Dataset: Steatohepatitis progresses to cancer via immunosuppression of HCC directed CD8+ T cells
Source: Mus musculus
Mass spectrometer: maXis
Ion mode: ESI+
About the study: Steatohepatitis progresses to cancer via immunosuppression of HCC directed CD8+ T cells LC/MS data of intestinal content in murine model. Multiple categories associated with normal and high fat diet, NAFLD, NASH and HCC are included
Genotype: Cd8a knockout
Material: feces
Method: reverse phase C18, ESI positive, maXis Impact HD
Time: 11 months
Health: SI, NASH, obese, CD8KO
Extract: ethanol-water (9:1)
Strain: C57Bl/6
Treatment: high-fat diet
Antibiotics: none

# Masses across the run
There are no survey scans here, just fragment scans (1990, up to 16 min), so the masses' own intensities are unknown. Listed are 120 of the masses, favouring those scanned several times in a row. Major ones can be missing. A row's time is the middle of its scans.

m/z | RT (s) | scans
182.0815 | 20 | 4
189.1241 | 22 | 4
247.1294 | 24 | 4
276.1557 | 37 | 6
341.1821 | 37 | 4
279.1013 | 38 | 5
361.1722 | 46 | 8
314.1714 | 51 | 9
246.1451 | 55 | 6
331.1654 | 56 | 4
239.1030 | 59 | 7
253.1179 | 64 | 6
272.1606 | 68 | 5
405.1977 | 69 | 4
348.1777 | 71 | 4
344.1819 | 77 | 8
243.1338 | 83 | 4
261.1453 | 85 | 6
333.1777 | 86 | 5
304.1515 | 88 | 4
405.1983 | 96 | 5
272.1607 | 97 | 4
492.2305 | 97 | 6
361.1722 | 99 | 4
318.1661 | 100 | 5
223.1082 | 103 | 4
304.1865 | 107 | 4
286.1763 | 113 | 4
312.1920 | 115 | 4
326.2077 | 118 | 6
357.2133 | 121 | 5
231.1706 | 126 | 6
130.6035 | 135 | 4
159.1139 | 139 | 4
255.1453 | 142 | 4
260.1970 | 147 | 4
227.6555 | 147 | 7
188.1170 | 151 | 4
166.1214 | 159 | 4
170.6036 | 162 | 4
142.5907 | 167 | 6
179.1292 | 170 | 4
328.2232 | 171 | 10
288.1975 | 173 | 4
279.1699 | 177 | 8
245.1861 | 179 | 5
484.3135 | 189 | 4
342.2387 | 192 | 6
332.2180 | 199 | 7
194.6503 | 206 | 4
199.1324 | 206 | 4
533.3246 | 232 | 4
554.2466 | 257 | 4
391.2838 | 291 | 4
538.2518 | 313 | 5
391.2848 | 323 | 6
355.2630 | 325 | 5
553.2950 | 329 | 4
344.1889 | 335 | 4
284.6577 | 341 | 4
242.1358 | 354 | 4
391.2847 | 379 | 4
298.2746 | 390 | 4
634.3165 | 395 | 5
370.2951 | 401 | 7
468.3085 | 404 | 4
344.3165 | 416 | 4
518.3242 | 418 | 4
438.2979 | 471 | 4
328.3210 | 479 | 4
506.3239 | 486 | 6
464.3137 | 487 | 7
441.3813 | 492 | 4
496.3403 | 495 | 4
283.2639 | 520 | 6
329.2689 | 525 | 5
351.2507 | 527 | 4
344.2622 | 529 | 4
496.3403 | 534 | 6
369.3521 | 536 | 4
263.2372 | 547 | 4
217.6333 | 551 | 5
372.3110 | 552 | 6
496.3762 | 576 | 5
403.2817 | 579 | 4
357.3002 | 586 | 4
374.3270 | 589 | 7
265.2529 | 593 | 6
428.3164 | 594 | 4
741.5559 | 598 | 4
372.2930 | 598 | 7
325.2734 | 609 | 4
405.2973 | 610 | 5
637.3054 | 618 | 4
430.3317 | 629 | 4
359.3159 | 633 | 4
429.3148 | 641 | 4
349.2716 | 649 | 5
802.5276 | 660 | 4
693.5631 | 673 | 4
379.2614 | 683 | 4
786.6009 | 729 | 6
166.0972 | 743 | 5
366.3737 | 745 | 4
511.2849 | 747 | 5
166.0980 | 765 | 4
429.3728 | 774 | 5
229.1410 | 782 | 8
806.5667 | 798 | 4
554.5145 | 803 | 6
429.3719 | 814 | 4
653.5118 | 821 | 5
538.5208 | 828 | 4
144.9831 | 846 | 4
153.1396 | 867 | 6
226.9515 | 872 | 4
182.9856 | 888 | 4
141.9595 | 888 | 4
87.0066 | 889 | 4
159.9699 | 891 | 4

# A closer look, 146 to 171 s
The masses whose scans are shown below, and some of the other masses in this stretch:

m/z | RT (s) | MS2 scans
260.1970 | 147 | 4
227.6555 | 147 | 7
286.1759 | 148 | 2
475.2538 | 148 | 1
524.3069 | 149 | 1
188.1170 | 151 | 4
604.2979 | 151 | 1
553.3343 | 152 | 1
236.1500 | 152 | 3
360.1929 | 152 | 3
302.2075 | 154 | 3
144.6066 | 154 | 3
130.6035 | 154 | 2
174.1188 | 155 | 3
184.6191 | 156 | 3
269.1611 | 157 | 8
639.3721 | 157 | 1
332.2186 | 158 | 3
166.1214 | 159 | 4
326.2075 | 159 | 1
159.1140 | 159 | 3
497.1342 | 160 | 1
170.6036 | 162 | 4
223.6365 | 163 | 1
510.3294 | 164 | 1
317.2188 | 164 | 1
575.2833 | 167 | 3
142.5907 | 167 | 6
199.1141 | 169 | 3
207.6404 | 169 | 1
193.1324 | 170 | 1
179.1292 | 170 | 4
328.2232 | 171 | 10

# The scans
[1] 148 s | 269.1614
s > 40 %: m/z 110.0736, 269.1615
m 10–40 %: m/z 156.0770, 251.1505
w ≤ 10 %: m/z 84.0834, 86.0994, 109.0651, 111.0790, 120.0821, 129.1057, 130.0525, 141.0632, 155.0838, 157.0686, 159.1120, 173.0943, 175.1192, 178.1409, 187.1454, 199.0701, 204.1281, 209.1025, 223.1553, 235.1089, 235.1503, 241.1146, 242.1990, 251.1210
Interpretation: Likely formula C12H20N4O3 ([M+H]+, ion C12H21N4O3+). Estimated probability 0.94. Likely class: Carboxylic acids and derivatives.
Peak assignments:
- 269.1615 = precursor
- 251.1505 = C12H19N4O2+ (H2O lost)
- 223.1553 = C11H19N4O+ (CH2O2 lost)
- 187.1454 = C9H19N2O2+ (C3H2N2O lost)
- 175.1192 = C6H15N4O2+ (C6H6O lost)
- 156.0770 = C6H10N3O2+
- 130.0525 = C8H6N2+•
- 120.0821 = C8H10N+
- 109.0651 = C7H9O+
Candidates for C12H20N4O3 [M+H]+, with the chance of each:
- Histidinyl-Leucine, CC(C)CC(NC(=O)C(N)Cc1c[nH]cn1)C(=O)O 34%
- Histidinyl-Isoleucine, CCC(C)C(NC(=O)C(N)Cc1c[nH]cn1)C(=O)O 4%
- something else 62%

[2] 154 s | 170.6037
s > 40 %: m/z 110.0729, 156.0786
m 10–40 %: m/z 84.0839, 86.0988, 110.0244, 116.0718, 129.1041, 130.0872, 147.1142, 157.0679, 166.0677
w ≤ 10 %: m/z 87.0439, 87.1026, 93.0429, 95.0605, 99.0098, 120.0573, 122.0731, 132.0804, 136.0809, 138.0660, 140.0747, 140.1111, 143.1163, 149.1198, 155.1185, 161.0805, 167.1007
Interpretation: No formula scored well. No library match.

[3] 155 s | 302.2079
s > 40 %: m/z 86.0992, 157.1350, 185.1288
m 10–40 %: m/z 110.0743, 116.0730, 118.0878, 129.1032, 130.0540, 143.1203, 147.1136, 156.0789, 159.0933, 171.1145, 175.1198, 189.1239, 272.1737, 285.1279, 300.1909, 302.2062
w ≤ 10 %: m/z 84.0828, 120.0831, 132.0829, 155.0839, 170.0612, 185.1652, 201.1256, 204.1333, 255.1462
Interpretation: Ion formula probably C14H28N3O4+. This scan alone may not settle the call.

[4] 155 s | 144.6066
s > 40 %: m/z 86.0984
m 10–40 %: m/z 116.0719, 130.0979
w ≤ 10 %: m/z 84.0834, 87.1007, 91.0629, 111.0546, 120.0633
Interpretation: No formula scored well. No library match.

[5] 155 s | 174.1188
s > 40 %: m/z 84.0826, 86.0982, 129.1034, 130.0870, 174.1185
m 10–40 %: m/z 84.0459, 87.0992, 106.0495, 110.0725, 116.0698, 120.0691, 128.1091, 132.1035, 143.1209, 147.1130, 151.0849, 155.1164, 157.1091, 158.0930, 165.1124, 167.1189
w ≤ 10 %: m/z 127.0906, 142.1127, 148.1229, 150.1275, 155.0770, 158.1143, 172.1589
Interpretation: No formula scored well. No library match.

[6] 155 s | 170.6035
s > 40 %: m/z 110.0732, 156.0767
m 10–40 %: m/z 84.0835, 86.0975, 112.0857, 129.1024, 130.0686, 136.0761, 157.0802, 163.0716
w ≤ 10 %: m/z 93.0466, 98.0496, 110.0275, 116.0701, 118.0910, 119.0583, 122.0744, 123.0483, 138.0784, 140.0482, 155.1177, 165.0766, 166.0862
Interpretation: No formula scored well. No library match.

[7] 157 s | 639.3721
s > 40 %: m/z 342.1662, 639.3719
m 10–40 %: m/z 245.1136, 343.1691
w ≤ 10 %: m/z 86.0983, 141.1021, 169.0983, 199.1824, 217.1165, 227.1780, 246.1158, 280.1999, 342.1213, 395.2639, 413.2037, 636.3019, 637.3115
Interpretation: Likely formula C30H50N6O9 ([M+H]+, ion C30H51N6O9+). Estimated probability 0.94. Likely class: Polypeptides.
Peak assignments:
- 639.3719 = precursor
- 413.2037 = C18H29N4O7+
- 342.1662 = C15H24N3O6+
- 245.1136 = C10H17N2O5+
- 169.0983 = C8H13N2O2+
- 141.1021 = C7H13N2O+

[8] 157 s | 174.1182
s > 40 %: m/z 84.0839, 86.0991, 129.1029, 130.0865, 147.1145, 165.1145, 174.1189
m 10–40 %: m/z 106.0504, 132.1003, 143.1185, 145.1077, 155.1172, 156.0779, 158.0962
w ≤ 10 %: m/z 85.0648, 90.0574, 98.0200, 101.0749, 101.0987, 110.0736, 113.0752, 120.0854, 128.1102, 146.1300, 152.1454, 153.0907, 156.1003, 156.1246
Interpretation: No formula scored well. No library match.

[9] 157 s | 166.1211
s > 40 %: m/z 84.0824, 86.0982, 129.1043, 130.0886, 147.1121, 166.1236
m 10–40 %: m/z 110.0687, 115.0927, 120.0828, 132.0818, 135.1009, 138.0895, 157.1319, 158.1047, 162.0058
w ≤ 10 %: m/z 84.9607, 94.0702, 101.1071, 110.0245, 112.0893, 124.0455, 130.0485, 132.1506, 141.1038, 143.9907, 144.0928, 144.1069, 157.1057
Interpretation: Neutral losses: C2H4 to 138.0895. No formula scored well. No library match.

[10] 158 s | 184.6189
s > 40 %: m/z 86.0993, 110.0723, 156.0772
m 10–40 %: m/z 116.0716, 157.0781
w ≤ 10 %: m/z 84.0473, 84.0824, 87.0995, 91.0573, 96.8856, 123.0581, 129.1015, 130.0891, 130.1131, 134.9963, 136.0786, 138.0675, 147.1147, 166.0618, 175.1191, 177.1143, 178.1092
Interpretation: No formula scored well. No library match.

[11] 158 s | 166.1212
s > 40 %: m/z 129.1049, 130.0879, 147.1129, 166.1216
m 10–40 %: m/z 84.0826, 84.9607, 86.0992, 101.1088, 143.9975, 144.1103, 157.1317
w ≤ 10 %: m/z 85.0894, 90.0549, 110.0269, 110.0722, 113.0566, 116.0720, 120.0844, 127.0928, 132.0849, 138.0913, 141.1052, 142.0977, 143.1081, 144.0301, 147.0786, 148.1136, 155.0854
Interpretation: No formula scored well. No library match.

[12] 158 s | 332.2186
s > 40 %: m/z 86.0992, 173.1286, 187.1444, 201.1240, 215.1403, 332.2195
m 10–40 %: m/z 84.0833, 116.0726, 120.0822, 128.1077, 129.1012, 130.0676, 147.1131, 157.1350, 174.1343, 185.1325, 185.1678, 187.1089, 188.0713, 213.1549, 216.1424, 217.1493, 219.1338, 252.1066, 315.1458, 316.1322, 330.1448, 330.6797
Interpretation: The ion is C15H30N3O5+. Estimated probability 0.97.
Peak assignments:
- 332.2195 = precursor
- 219.1338 = C9H19N2O4+
- 215.1403 = C10H19N2O3+
- 201.1240 = C9H17N2O3+
- 187.1444 = C9H19N2O2+
- 187.1089 = C8H15N2O3+
- 185.1325 = C14H17+
- 173.1286 = C8H17N2O2+
- 157.1350 = C8H17N2O+
- 147.1131 = C6H15N2O2+
- 128.1077 = C7H14NO+
- 120.0822 = C8H10N+
Candidates for C15H29N3O5 [M+H]+, with the chance of each:
- Thr-Val-Ile, CCC(C)C(NC(=O)C(NC(=O)C(N)C(C)O)C(C)C)C(=O)O 14%
- Ser-Ile-Leu, CCC(C)C(NC(=O)C(N)CO)C(=O)NC(CC(C)C)C(=O)O 7%
- Ser-Ile-Ile, CCC(C)C(NC(=O)C(NC(=O)C(N)CO)C(C)CC)C(=O)O 5%
- Ser-Leu-Ile, CCC(C)C(NC(=O)C(CC(C)C)NC(=O)C(N)CO)C(=O)O 4%
- something else 70%

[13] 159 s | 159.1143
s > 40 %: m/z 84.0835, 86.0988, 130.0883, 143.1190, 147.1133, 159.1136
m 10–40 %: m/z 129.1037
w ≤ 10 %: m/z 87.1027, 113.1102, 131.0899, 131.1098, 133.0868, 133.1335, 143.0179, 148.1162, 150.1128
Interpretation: Neutral losses: CH2O to 129.1037, C2H5NO2 to 84.0835. Small ions: 143.1190 C7H15N2O+. No formula scored well. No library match.

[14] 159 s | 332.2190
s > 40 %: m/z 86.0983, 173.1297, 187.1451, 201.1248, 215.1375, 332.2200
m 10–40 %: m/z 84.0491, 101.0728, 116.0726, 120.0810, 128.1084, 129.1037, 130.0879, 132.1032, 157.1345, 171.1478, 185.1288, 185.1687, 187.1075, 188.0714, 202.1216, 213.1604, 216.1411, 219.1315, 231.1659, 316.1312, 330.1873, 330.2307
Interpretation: The ion is C15H30N3O5+. This scan alone may not settle the call. Estimated probability 0.95.
Peak assignments:
- 332.2200 = precursor
- 213.1604 = C11H21N2O2+
- 201.1248 = C9H17N2O3+
- 187.1451 = C9H19N2O2+
- 187.1075 = C8H15N2O3+
- 185.1288 = C9H17N2O2+
- 173.1297 = C8H17N2O2+
- 157.1345 = C8H17N2O+
- 132.1032 = C6H14NO2+
- 129.1037 = C6H13N2O+
- 128.1084 = C7H14NO+
- 120.0810 = C8H10N+
Candidates for C15H29N3O5 [M+H]+, with the chance of each:
- Thr-Val-Ile, CCC(C)C(NC(=O)C(NC(=O)C(N)C(C)O)C(C)C)C(=O)O 12%
- Ser-Ile-Leu, CCC(C)C(NC(=O)C(N)CO)C(=O)NC(CC(C)C)C(=O)O 6%
- Ser-Ile-Ile, CCC(C)C(NC(=O)C(NC(=O)C(N)CO)C(C)CC)C(=O)O 4%
- Ser-Leu-Ile, CCC(C)C(NC(=O)C(CC(C)C)NC(=O)C(N)CO)C(=O)O 3%
- something else 75%

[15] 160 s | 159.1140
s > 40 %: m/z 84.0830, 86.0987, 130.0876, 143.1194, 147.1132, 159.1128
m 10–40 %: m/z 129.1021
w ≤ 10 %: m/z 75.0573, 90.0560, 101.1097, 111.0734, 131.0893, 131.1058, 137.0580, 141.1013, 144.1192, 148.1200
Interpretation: Neutral losses: C2H5NO2 to 84.0830. Small ions: 130.0876 C6H12NO2+. No formula scored well. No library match.

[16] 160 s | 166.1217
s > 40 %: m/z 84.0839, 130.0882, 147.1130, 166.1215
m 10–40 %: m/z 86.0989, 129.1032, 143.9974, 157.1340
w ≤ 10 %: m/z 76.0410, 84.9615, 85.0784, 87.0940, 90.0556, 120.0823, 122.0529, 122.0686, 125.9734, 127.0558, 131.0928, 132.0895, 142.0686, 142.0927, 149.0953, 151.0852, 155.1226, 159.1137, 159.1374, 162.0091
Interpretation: No formula scored well. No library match.

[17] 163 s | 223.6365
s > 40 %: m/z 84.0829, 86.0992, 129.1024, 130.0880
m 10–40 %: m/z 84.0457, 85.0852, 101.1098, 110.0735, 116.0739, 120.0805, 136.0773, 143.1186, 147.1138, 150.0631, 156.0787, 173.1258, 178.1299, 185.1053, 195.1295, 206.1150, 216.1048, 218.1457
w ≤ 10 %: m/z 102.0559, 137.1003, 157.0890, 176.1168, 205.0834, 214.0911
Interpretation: No formula scored well. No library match.

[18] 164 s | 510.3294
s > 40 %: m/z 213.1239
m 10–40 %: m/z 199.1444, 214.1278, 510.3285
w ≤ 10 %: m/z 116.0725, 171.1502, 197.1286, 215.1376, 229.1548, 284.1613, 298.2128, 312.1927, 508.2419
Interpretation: Likely formula C25H43N5O6 ([M+H]+, ion C25H44N5O6+). Estimated probability 0.95. Likely class: Polypeptides.
Peak assignments:
- 510.3285 = precursor
- 312.1927 = C15H26N3O4+
- 298.2128 = C15H28N3O3+
- 229.1548 = C11H21N2O3+
- 213.1239 = C10H17N2O3+
- 199.1444 = C10H19N2O2+
- 171.1502 = C9H19N2O+
Candidates for C25H43N5O6 [M+H]+, with the chance of each:
- CC(C)C(N)C(=O)NC(C(=O)NC(C(=O)N1CCCC1C(=O)N1CCCC1C(=O)O)C(C)C)C(C)C 49%
- CC(C)C(N)C(=O)NC(C(=O)N1CCCC1C(=O)NC(C(=O)N1CCCC1C(=O)O)C(C)C)C(C)C 3%
- something else 48%

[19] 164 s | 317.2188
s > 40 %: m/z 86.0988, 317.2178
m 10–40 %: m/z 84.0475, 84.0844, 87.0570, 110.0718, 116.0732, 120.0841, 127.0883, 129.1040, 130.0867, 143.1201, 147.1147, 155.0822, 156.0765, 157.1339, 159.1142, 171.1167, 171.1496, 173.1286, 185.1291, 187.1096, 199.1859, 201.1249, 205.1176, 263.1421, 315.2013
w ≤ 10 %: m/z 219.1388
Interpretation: Likely formula C14H28N4O4 ([M+H]+, ion C14H29N4O4+).

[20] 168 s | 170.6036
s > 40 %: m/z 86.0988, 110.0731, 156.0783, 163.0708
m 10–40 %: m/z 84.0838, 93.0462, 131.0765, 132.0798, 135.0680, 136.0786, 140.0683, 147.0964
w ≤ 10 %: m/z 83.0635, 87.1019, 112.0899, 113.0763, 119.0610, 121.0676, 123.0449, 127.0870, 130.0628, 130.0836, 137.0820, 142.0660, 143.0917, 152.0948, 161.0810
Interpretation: No formula scored well. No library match.

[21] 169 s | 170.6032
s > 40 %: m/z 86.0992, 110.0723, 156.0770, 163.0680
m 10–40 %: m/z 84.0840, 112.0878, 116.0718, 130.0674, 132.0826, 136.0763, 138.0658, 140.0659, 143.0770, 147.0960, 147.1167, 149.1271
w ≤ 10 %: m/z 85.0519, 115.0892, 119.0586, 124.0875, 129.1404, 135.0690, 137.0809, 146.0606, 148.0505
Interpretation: No formula scored well. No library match.

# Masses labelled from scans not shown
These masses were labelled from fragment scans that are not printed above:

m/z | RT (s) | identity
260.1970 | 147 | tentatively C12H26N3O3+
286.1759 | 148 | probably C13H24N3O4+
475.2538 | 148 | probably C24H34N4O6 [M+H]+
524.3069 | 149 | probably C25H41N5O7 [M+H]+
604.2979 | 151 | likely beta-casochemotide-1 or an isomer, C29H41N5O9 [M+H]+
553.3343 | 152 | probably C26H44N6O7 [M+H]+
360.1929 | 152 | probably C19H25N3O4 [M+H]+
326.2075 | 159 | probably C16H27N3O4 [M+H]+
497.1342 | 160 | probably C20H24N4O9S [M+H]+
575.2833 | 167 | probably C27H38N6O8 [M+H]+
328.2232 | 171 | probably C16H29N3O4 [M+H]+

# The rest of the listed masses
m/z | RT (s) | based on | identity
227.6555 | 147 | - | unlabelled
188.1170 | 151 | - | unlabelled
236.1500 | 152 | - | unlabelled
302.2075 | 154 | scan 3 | tentatively C14H28N3O4+
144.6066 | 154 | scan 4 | unlabelled
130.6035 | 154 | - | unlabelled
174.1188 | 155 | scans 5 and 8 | unlabelled
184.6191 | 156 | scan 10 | unlabelled
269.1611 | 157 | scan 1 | probably C12H20N4O3 [M+H]+
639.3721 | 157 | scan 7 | probably C30H50N6O9 [M+H]+
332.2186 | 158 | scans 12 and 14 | C15H30N3O5+
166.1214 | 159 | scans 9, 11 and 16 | unlabelled
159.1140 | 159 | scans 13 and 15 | unlabelled
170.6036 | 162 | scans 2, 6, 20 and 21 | unlabelled
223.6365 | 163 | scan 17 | unlabelled
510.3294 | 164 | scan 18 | probably C25H43N5O6 [M+H]+
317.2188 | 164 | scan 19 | probably C14H28N4O4 [M+H]+
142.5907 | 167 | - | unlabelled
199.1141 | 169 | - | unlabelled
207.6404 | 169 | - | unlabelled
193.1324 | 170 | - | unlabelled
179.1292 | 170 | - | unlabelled